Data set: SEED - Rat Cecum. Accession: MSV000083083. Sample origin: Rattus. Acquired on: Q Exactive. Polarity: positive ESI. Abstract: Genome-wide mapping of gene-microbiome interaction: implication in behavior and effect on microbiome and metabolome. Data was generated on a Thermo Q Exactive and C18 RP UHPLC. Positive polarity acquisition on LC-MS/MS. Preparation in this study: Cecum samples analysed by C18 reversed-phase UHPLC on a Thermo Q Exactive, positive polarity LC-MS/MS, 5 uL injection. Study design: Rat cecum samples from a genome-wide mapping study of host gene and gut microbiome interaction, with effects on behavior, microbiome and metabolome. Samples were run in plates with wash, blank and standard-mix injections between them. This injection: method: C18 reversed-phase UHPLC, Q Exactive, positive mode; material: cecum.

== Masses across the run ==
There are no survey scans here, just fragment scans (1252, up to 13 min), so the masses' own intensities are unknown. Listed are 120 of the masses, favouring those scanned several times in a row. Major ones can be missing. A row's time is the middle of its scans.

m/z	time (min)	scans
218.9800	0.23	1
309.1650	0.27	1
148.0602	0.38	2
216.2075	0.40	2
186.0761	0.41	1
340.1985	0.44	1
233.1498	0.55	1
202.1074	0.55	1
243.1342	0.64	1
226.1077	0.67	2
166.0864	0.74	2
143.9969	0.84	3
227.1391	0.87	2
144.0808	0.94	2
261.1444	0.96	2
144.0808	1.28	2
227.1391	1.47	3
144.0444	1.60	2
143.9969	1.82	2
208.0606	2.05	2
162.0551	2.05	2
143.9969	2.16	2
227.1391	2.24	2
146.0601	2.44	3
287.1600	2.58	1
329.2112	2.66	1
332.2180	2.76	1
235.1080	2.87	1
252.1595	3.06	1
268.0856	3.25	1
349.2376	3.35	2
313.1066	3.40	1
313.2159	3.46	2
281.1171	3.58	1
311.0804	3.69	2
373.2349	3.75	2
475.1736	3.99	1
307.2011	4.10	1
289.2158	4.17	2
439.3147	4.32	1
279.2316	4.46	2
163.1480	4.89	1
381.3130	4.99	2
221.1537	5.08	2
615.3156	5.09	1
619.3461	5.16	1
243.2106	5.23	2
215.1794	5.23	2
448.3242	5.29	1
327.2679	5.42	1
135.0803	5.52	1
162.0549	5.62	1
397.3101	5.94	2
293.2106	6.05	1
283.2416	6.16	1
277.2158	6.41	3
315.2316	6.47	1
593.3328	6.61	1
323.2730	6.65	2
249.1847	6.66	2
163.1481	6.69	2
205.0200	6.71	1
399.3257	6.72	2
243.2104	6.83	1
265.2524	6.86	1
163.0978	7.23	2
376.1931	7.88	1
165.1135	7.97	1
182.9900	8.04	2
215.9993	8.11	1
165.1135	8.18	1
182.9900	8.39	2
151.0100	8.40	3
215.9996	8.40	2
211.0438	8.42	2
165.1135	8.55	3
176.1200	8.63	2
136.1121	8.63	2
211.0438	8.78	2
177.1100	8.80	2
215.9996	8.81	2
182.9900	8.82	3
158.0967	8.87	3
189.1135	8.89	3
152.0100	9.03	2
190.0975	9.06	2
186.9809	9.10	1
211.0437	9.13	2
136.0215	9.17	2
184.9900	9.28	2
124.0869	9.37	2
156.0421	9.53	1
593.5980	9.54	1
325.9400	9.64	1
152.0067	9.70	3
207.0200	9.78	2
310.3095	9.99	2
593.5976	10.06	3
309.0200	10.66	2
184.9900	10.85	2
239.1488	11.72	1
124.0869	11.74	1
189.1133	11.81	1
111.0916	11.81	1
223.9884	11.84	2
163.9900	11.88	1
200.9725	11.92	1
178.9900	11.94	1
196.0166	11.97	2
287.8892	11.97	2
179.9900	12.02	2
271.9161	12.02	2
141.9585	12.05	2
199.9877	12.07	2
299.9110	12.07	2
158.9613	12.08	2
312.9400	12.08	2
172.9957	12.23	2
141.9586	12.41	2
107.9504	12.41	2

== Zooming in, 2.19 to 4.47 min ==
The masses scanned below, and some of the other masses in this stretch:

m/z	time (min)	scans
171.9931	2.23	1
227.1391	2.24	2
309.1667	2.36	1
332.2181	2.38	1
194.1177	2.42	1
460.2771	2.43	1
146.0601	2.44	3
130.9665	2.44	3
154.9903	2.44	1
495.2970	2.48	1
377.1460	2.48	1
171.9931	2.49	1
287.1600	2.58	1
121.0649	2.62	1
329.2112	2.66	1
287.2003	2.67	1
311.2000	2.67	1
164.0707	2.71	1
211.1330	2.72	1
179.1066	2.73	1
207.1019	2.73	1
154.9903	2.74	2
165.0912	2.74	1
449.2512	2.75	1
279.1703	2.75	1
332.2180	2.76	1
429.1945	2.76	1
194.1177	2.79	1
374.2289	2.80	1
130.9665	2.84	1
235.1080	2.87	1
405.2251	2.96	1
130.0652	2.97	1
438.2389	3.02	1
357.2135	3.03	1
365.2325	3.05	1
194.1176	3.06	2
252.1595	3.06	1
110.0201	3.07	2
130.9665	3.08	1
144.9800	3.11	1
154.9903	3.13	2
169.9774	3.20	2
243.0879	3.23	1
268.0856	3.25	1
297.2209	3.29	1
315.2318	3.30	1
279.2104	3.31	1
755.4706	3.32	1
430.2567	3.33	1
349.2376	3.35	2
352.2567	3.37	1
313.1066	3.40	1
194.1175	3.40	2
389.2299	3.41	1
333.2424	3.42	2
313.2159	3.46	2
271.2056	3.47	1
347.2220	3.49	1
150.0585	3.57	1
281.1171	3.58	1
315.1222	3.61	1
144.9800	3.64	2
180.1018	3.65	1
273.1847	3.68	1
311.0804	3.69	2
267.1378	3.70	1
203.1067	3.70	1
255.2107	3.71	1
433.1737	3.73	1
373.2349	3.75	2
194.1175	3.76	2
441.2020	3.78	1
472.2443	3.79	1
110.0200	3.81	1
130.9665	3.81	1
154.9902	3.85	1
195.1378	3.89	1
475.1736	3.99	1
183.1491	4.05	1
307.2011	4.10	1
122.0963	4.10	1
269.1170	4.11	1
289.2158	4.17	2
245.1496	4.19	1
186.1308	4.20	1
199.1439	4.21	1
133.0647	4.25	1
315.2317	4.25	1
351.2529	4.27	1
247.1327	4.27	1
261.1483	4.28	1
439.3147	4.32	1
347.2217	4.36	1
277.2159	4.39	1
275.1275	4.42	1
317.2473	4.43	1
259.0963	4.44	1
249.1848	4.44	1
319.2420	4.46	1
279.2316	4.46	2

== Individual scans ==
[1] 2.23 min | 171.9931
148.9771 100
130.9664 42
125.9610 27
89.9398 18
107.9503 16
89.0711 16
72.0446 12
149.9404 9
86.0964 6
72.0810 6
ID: Likely inorganic or metal-containing ion. Estimated probability 0.80.

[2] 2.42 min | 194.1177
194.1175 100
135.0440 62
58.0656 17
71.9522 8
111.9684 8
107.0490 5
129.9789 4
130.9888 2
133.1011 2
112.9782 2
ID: Ion C11H16NO2+, likely [M]+ of C11H16NO2; structure open. A better scan would help confirm this. Estimated probability 0.76.
Chance of each structure for C11H16NO2 [M]+:
- (4-carboxyphenyl)methyl-trimethylazanium, C[N+](C)(C)Cc1ccc(C(=O)O)cc1 (43%)
- (3-carboxyphenyl)methyl-trimethylazanium, C[N+](C)(C)Cc1cccc(C(=O)O)c1 (3%)
- not listed (54%)
Peak assignments:
- 58.0656 C3H8N+
- 107.0490 C7H7O+ (C4H9NO lost)
- 135.0440 C8H7O2+ (C3H9N lost)
- 194.1175 precursor

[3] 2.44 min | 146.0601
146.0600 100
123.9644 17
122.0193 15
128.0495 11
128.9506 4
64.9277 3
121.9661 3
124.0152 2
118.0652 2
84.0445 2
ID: Ion formula C9H8NO+; adduct and structure open.

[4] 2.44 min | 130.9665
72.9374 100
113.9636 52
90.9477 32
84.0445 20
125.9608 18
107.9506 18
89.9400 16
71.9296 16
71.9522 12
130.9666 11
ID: Likely inorganic or metal-containing ion. Estimated probability 0.80.

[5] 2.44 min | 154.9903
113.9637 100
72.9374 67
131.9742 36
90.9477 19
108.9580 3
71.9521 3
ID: Likely inorganic or metal-containing ion. Estimated probability 0.80.

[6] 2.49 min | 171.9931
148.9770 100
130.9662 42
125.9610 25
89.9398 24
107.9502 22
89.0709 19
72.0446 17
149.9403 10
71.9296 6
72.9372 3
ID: Likely inorganic or metal-containing ion. Estimated probability 0.80.

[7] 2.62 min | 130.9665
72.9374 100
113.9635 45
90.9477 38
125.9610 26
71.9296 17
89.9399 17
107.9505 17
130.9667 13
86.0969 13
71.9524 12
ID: Likely inorganic or metal-containing ion. Estimated probability 0.80.

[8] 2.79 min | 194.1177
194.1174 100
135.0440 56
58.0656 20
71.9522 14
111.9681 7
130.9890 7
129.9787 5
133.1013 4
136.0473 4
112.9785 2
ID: Ion C11H16NO2+, likely [M]+ of C11H16NO2; structure open. Estimated probability 0.81.
Chance of each structure for C11H16NO2 [M]+:
- (4-carboxyphenyl)methyl-trimethylazanium, C[N+](C)(C)Cc1ccc(C(=O)O)cc1 (48%)
- (3-carboxyphenyl)methyl-trimethylazanium, C[N+](C)(C)Cc1cccc(C(=O)O)c1 (3%)
- not listed (49%)
Peak assignments:
- 58.0656 C3H8N+
- 133.1013 C10H13+ (CH3NO2 lost)
- 135.0440 C8H7O2+ (C3H9N lost)
- 194.1174 precursor

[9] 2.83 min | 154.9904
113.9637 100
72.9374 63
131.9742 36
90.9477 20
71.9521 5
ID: Likely inorganic or metal-containing ion. Estimated probability 0.80.

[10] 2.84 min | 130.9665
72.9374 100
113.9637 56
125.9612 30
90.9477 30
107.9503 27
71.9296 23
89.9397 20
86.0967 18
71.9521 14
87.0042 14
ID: Likely inorganic or metal-containing ion. Estimated probability 0.80.

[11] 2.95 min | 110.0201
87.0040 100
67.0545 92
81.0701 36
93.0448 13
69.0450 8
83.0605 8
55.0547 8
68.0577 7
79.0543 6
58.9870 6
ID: Likely inorganic or metal-containing ion. A better scan would help confirm this. Estimated probability 0.90.

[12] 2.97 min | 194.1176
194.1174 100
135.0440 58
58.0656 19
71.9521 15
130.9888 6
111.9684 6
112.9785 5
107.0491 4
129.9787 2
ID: Ion C11H16NO2+, likely [M]+ of C11H16NO2; structure open. Estimated probability 0.81.
Chance of each structure for C11H16NO2 [M]+:
- (4-carboxyphenyl)methyl-trimethylazanium, C[N+](C)(C)Cc1ccc(C(=O)O)cc1 (48%)
- (3-carboxyphenyl)methyl-trimethylazanium, C[N+](C)(C)Cc1cccc(C(=O)O)c1 (3%)
- not listed (49%)
Peak assignments:
- 58.0656 C3H8N+
- 107.0491 C7H7O+ (C4H9NO lost)
- 135.0440 C8H7O2+ (C3H9N lost)
- 194.1174 precursor

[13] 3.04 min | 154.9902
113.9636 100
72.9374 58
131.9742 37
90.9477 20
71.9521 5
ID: Likely inorganic or metal-containing ion. Estimated probability 0.80.

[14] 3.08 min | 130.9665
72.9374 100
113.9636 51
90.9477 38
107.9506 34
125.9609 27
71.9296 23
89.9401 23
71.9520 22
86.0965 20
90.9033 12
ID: Likely inorganic or metal-containing ion. Estimated probability 0.80.

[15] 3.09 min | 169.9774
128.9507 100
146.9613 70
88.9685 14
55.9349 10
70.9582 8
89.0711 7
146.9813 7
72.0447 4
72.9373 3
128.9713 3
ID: Likely inorganic or metal-containing ion. Estimated probability 0.80.

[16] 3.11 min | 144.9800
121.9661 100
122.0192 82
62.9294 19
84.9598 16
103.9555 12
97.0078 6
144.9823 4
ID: Likely inorganic or metal-containing ion. Estimated probability 0.80.

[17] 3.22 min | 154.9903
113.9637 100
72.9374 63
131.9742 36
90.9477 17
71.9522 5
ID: Likely inorganic or metal-containing ion. Estimated probability 0.80.

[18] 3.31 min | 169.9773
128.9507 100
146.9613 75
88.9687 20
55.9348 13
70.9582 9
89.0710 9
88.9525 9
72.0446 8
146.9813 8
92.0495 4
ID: Likely inorganic or metal-containing ion. Estimated probability 0.80.

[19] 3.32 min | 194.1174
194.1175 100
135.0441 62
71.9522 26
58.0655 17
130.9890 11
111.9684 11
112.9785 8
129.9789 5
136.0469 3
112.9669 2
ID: Ion C11H16NO2+, likely [M]+ of C11H16NO2; structure open. Estimated probability 0.81.
Chance of each structure for C11H16NO2 [M]+:
- (4-carboxyphenyl)methyl-trimethylazanium, C[N+](C)(C)Cc1ccc(C(=O)O)cc1 (48%)
- (3-carboxyphenyl)methyl-trimethylazanium, C[N+](C)(C)Cc1cccc(C(=O)O)c1 (3%)
- not listed (49%)
Peak assignments:
- 58.0655 C3H8N+
- 135.0441 C8H7O2+ (C3H9N lost)
- 194.1175 precursor

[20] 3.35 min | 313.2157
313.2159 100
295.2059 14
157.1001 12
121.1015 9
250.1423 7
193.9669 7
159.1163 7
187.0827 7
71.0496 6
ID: Tentatively dydrogesterone, CC(=O)C1CCC2C3C=CC4=CC(=O)CCC4(C)C3CCC12C (C21H28O2, [M+H]+). Estimated probability 0.55. Likely class: Steroids and steroid derivatives.
Chance of each structure:
- dydrogesterone, CC(=O)C1CCC2C3C=CC4=CC(=O)CCC4(C)C3CCC12C as [M+H]+ (55%)
- CC12CCC(O)CC1=CCC1C2CCC2(C)C1CC1CC(=O)OC12 as [M+H-H2O]+ (5%)
- C=CC12CCC(=C)C(O)=C1CCC1C3CCC(=O)C3(C)CCC12 as [M+H]+ (4%)
- not listed (36%)
Peak assignments:
- 71.0496 C4H7O+
- 121.1015 C9H13+
- 159.1163 C12H15+
- 295.2059 C21H27O+ (H2O lost)
- 313.2159 precursor

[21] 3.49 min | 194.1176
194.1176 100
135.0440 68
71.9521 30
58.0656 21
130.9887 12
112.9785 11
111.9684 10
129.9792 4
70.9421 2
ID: Ion C11H16NO2+, likely [M]+ of C11H16NO2; structure open. Estimated probability 0.81.
Chance of each structure for C11H16NO2 [M]+:
- (4-carboxyphenyl)methyl-trimethylazanium, C[N+](C)(C)Cc1ccc(C(=O)O)cc1 (48%)
- (3-carboxyphenyl)methyl-trimethylazanium, C[N+](C)(C)Cc1cccc(C(=O)O)c1 (3%)
- not listed (49%)
Peak assignments:
- 58.0656 C3H8N+
- 135.0440 C8H7O2+ (C3H9N lost)
- 194.1176 precursor

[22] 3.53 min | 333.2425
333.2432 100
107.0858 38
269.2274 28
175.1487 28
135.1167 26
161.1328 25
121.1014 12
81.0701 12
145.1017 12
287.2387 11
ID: Ion C21H33O3+, likely [M+H]+ of C21H32O3; structure open. Estimated probability 0.73.
Peak assignments:
- 81.0701 C6H9+
- 107.0858 C8H11+
- 121.1014 C9H13+
- 135.1167 C10H15+
- 145.1017 C11H13+
- 161.1328 C12H17+
- 175.1487 C13H19+
- 333.2432 precursor

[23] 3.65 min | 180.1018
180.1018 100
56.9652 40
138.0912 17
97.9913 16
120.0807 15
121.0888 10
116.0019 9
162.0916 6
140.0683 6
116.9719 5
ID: Ion formula C10H14NO2+; adduct and structure open.

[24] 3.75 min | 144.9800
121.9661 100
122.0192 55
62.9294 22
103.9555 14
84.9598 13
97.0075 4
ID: Likely inorganic or metal-containing ion. Estimated probability 0.80.

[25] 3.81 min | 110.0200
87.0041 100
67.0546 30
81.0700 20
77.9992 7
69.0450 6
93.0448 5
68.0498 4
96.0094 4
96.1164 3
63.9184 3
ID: Likely inorganic or metal-containing ion. A better scan would help confirm this. Estimated probability 0.90.

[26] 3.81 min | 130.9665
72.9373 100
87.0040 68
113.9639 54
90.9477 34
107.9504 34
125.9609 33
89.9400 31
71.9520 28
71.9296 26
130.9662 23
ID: Likely inorganic or metal-containing ion. Estimated probability 0.80.

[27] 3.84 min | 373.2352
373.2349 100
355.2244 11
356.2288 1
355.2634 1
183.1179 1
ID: Ion C21H34NaO4+, likely [M+Na]+ of C21H34O4; structure open. Estimated probability 0.79.
Peak assignments:
- 355.2244 C21H32NaO3+ (H2O lost)
- 373.2349 precursor

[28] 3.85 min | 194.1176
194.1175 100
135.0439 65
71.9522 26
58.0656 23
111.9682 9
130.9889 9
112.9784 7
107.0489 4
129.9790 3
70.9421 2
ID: Ion C11H16NO2+, likely [M]+ of C11H16NO2; structure open. Estimated probability 0.81.
Chance of each structure for C11H16NO2 [M]+:
- (4-carboxyphenyl)methyl-trimethylazanium, C[N+](C)(C)Cc1ccc(C(=O)O)cc1 (48%)
- (3-carboxyphenyl)methyl-trimethylazanium, C[N+](C)(C)Cc1cccc(C(=O)O)c1 (3%)
- not listed (49%)
Peak assignments:
- 58.0656 C3H8N+
- 107.0489 C7H7O+ (C4H9NO lost)
- 135.0439 C8H7O2+ (C3H9N lost)
- 194.1175 precursor

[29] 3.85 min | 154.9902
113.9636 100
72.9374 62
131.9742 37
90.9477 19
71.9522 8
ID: Likely inorganic or metal-containing ion. Estimated probability 0.80.

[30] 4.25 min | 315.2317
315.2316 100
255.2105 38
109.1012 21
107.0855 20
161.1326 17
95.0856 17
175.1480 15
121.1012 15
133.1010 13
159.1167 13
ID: Ion formula C21H31O2+; adduct and structure open. Estimated probability 1.00.
Peak assignments:
- 95.0856 C7H11+
- 107.0855 C8H11+
- 109.1012 C8H13+
- 121.1012 C9H13+
- 133.1010 C10H13+
- 159.1167 C12H15+
- 161.1326 C12H17+
- 175.1480 C13H19+
- 255.2105 C19H27+ (C2H4O2 lost)
- 315.2316 precursor

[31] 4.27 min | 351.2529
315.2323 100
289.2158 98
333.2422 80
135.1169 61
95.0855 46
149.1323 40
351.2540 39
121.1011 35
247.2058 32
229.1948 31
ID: Ion formula C21H35O4+; adduct and structure open. Estimated probability 0.99.
Chance of each structure:
- CC12CCC(O)CC1CCC1C2CCC2(C)C1CCC2(O)CC(=O)O as [M+H]+ (18%)
- Beta-Cortol, CC12CCC(O)CC1CCC1C2C(O)CC2(C)C1CCC2(O)C(O)CO as [M+H-H2O]+ (5%)
- not listed (77%)
Peak assignments:
- 95.0855 C7H11+
- 121.1011 C9H13+
- 135.1169 C10H15+
- 149.1323 C11H17+
- 229.1948 C17H25+
- 247.2058 C17H27O+
- 289.2158 C19H29O2+ (C2H6O2 lost)
- 315.2323 C21H31O2+ (2 H2O lost)
- 333.2422 C21H33O3+ (H2O lost)
- 351.2540 precursor

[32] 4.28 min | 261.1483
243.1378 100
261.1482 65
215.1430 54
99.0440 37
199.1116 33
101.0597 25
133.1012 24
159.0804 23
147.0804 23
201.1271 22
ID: Ion C16H21O3+, likely [M+H]+ of C16H20O3; structure open. Estimated probability 0.81.
Chance of each structure:
- CC(O)C=CC1C=CC(=O)C1=CCCCCCC(=O)O as [M+H-H2O]+ (7%)
- CC=CCC1C=CC(=O)C1=CCC1CCCC(=O)O1 as [M+H]+ (5%)
- not listed (88%)
Peak assignments:
- 99.0440 C5H7O2+
- 101.0597 C5H9O2+
- 133.1012 C10H13+
- 147.0804 C10H11O+
- 159.0804 C11H11O+
- 199.1116 C14H15O+ (C2H6O2 lost)
- 201.1271 C14H17O+ (C2H4O2 lost)
- 215.1430 C15H19O+ (CH2O2 lost)
- 243.1378 C16H19O2+ (H2O lost)
- 261.1482 precursor

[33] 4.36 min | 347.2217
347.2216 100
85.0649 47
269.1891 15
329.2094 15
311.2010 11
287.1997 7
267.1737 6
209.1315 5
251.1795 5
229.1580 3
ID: Ion C21H31O4+, likely [M+H]+ of C21H30O4; structure open. Estimated probability 0.96. Likely class: Steroids and steroid derivatives.
Chance of each structure for C21H30O4 [M+H]+:
- CC(=O)C1CCC2C3=CC(=O)C4CC(O)CCC4(C)C3C(O)CC12C (11%)
- CC(=O)C1CCC2C3=CC(=O)C4CC(O)C(O)CC4(C)C3CCC12C (6%)
- CC(=O)C1CCC2C3C(=O)C=C4CC(O)CCC4(C)C3C(O)CC12C (5%)
- CC(=O)C1CCC2C3CC(O)C4=CC(=O)CC(O)C4(C)C3CCC12C (4%)
- not listed (74%)
Peak assignments:
- 85.0649 C5H9O+
- 229.1580 C16H21O+
- 251.1795 C19H23+
- 267.1737 C19H23O+
- 269.1891 C19H25O+ (C2H6O3 lost)
- 287.1997 C19H27O2+ (C2H4O2 lost)
- 311.2010 C21H27O2+ (2 H2O lost)
- 347.2216 precursor

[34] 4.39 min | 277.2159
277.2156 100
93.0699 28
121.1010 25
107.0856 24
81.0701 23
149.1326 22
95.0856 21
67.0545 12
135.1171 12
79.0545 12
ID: Tentative: FA 18:3;O (C18H30O3, [M+H-H2O]+). Class: fatty acid.
Peak assignments:
- 67.0545 C5H7+
- 79.0545 C6H7+
- 81.0701 C6H9+
- 93.0699 C7H9+
- 95.0856 C7H11+
- 107.0856 C8H11+
- 121.1010 C9H13+
- 135.1171 C10H15+
- 149.1326 C11H17+
- 277.2156 precursor

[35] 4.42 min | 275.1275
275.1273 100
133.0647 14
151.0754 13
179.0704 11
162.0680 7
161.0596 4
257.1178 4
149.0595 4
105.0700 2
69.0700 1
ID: Ion formula C16H19O4+; adduct and structure open. Estimated probability 0.99.
Peak assignments:
- 69.0700 C5H9+
- 105.0700 C8H9+
- 133.0647 C9H9O+
- 149.0595 C9H9O2+
- 151.0754 C9H11O2+
- 161.0596 C10H9O2+
- 162.0680 C10H10O2+•
- 179.0704 C10H11O3+ (C6H8O lost)
- 257.1178 C16H17O3+ (H2O lost)
- 275.1273 precursor

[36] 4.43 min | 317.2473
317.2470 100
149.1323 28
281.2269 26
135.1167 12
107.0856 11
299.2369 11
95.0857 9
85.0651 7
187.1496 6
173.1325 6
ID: Ion C21H33O2+, likely [M+H]+ of C21H32O2; structure open. Estimated probability 0.77.
Chance of each structure for C21H32O2 [M+H]+:
- CC(=O)C1=CCC2C3CCC4CC(O)CCC4(C)C3CCC12C (7%)
- CC=C1CCC2C3CCC4CC(O)CCC4(C)C3C(=O)CC12C (6%)
- pregn-20-yne-3,17-diol, (3alpha,5beta,17alpha)-, C#CC1(O)CCC2C3CCC4CC(O)CCC4(C)C3CCC21C (4%)
- Methylstenbolone, CC1=CC2(C)C(CCC3C2CCC2(C)C3CCC2(C)O)CC1=O (4%)
- not listed (79%)
Peak assignments:
- 85.0651 C5H9O+
- 95.0857 C7H11+
- 107.0856 C8H11+
- 135.1167 C10H15+
- 149.1323 C11H17+
- 173.1325 C13H17+
- 281.2269 C21H29+ (2 H2O lost)
- 299.2369 C21H31O+ (H2O lost)
- 317.2470 precursor

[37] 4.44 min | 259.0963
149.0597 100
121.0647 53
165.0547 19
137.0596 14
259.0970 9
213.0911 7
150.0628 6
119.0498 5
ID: Best structure, with high confidence: O-Desmethylangolensin, CC(C(=O)c1ccc(O)cc1O)c1ccc(O)cc1 (C15H14O4, [M+H]+). Estimated probability 0.97. Likely class: Stilbenes.
Chance of each structure for C15H14O4 [M+H]+:
- O-Desmethylangolensin, CC(C(=O)c1ccc(O)cc1O)c1ccc(O)cc1 (97%)
- not listed (3%)
Peak assignments:
- 119.0498 C8H7O+
- 121.0647 C8H9O+ (*C(C)c1ccc(O)cc1)
- 137.0596 C8H9O2+
- 149.0597 C9H9O2+ (*C(=O)C(C)c1ccc(O)cc1)
- 165.0547 C9H9O3+ (*C(C)C(=O)c1ccc(O)cc1O)
- 213.0911 C14H13O2+ (CH2O2 lost)
- 259.0970 precursor

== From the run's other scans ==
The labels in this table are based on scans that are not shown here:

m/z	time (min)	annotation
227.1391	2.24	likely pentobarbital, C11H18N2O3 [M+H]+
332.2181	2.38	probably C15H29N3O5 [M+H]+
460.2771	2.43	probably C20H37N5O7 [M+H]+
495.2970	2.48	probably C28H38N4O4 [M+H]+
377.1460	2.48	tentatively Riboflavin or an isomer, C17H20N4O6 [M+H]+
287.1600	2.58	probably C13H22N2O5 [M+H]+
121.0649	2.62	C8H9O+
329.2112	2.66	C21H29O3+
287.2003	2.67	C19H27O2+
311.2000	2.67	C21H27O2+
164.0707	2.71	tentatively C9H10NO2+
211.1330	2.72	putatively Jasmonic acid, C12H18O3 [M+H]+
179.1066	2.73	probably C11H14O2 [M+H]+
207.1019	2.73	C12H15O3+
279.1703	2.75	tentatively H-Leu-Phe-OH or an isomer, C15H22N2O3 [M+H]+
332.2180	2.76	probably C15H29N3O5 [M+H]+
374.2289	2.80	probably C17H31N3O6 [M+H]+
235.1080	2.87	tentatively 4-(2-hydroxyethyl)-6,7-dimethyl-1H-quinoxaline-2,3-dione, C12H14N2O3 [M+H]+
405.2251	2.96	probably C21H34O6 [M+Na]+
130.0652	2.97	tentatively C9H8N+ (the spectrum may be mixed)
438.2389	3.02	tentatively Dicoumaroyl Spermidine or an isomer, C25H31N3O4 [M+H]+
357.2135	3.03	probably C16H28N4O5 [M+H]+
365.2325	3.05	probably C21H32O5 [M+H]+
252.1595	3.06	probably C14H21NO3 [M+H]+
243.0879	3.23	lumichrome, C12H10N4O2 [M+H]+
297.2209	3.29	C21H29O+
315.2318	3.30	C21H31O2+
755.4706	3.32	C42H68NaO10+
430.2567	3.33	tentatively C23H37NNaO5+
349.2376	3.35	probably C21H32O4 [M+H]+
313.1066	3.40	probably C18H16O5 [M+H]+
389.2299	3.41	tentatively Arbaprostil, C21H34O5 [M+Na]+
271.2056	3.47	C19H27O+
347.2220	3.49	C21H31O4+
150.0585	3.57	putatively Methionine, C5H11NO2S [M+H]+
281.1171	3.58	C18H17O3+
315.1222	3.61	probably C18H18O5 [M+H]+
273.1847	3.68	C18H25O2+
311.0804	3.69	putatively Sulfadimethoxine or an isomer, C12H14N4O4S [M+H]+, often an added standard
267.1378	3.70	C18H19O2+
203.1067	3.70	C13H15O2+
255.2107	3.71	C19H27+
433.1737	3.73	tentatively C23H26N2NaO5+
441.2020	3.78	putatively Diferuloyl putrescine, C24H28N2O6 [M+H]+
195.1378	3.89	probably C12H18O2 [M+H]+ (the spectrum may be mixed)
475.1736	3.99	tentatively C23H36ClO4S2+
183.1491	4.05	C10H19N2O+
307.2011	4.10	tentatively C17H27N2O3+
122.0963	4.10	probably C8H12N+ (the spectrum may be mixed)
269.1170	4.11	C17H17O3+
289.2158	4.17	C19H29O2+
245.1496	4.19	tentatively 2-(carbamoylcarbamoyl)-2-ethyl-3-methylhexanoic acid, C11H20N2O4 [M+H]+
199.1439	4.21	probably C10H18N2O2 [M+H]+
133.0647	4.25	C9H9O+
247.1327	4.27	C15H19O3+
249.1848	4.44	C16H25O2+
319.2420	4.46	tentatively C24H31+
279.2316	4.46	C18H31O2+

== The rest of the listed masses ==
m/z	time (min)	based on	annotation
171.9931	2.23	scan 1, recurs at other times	probably an inorganic or metal-containing ion (perhaps background, or a peak's tail)
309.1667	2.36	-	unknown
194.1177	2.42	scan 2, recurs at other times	probably C11H16NO2 [M]+ (perhaps background, or a peak's tail)
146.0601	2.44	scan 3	probably C9H8NO+
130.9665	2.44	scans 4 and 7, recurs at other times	probably an inorganic or metal-containing ion (perhaps background, or a peak's tail)
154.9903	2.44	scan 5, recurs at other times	probably an inorganic or metal-containing ion (perhaps background, or a peak's tail)
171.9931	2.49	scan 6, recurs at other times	probably an inorganic or metal-containing ion (perhaps background, or a peak's tail)
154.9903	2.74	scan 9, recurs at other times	probably an inorganic or metal-containing ion (perhaps background, or a peak's tail)
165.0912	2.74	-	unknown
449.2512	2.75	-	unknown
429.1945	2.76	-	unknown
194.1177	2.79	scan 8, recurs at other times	probably C11H16NO2 [M]+ (perhaps background, or a peak's tail)
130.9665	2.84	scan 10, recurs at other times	probably an inorganic or metal-containing ion (perhaps background, or a peak's tail)
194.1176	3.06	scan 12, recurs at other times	probably C11H16NO2 [M]+ (perhaps background, or a peak's tail)
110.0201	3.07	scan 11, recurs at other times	probably an inorganic or metal-containing ion (perhaps background, or a peak's tail)
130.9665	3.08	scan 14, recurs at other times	probably an inorganic or metal-containing ion (perhaps background, or a peak's tail)
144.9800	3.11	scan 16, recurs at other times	probably an inorganic or metal-containing ion (perhaps background, or a peak's tail)
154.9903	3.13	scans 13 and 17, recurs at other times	probably an inorganic or metal-containing ion (perhaps background, or a peak's tail)
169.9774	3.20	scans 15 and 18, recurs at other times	probably an inorganic or metal-containing ion (perhaps background, or a peak's tail)
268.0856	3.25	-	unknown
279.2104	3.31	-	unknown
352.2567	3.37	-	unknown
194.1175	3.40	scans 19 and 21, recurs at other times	probably C11H16NO2 [M]+ (perhaps background, or a peak's tail)
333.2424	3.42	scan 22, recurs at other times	probably C21H32O3 [M+H]+ (perhaps background, or a peak's tail)
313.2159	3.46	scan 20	tentatively dydrogesterone, C21H28O2 [M+H]+
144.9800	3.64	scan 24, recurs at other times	probably an inorganic or metal-containing ion (perhaps background, or a peak's tail)
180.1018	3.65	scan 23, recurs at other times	probably C10H14NO2+ (perhaps background, or a peak's tail)
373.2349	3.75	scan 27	probably C21H34O4 [M+Na]+
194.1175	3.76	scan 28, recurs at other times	probably C11H16NO2 [M]+ (perhaps background, or a peak's tail)
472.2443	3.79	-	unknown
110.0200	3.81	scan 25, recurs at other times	probably an inorganic or metal-containing ion (perhaps background, or a peak's tail)
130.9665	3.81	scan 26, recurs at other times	probably an inorganic or metal-containing ion (perhaps background, or a peak's tail)
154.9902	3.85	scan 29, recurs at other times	probably an inorganic or metal-containing ion (perhaps background, or a peak's tail)
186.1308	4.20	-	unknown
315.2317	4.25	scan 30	C21H31O2+
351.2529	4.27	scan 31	C21H35O4+
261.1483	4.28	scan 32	probably C16H20O3 [M+H]+
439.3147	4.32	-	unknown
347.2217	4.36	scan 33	probably C21H30O4 [M+H]+
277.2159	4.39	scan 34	tentatively FA 18:3;O or an isomer, C18H30O3 [M+H-H2O]+
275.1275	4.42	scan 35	C16H19O4+
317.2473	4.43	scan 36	probably C21H32O2 [M+H]+
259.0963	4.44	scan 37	O-Desmethylangolensin, C15H14O4 [M+H]+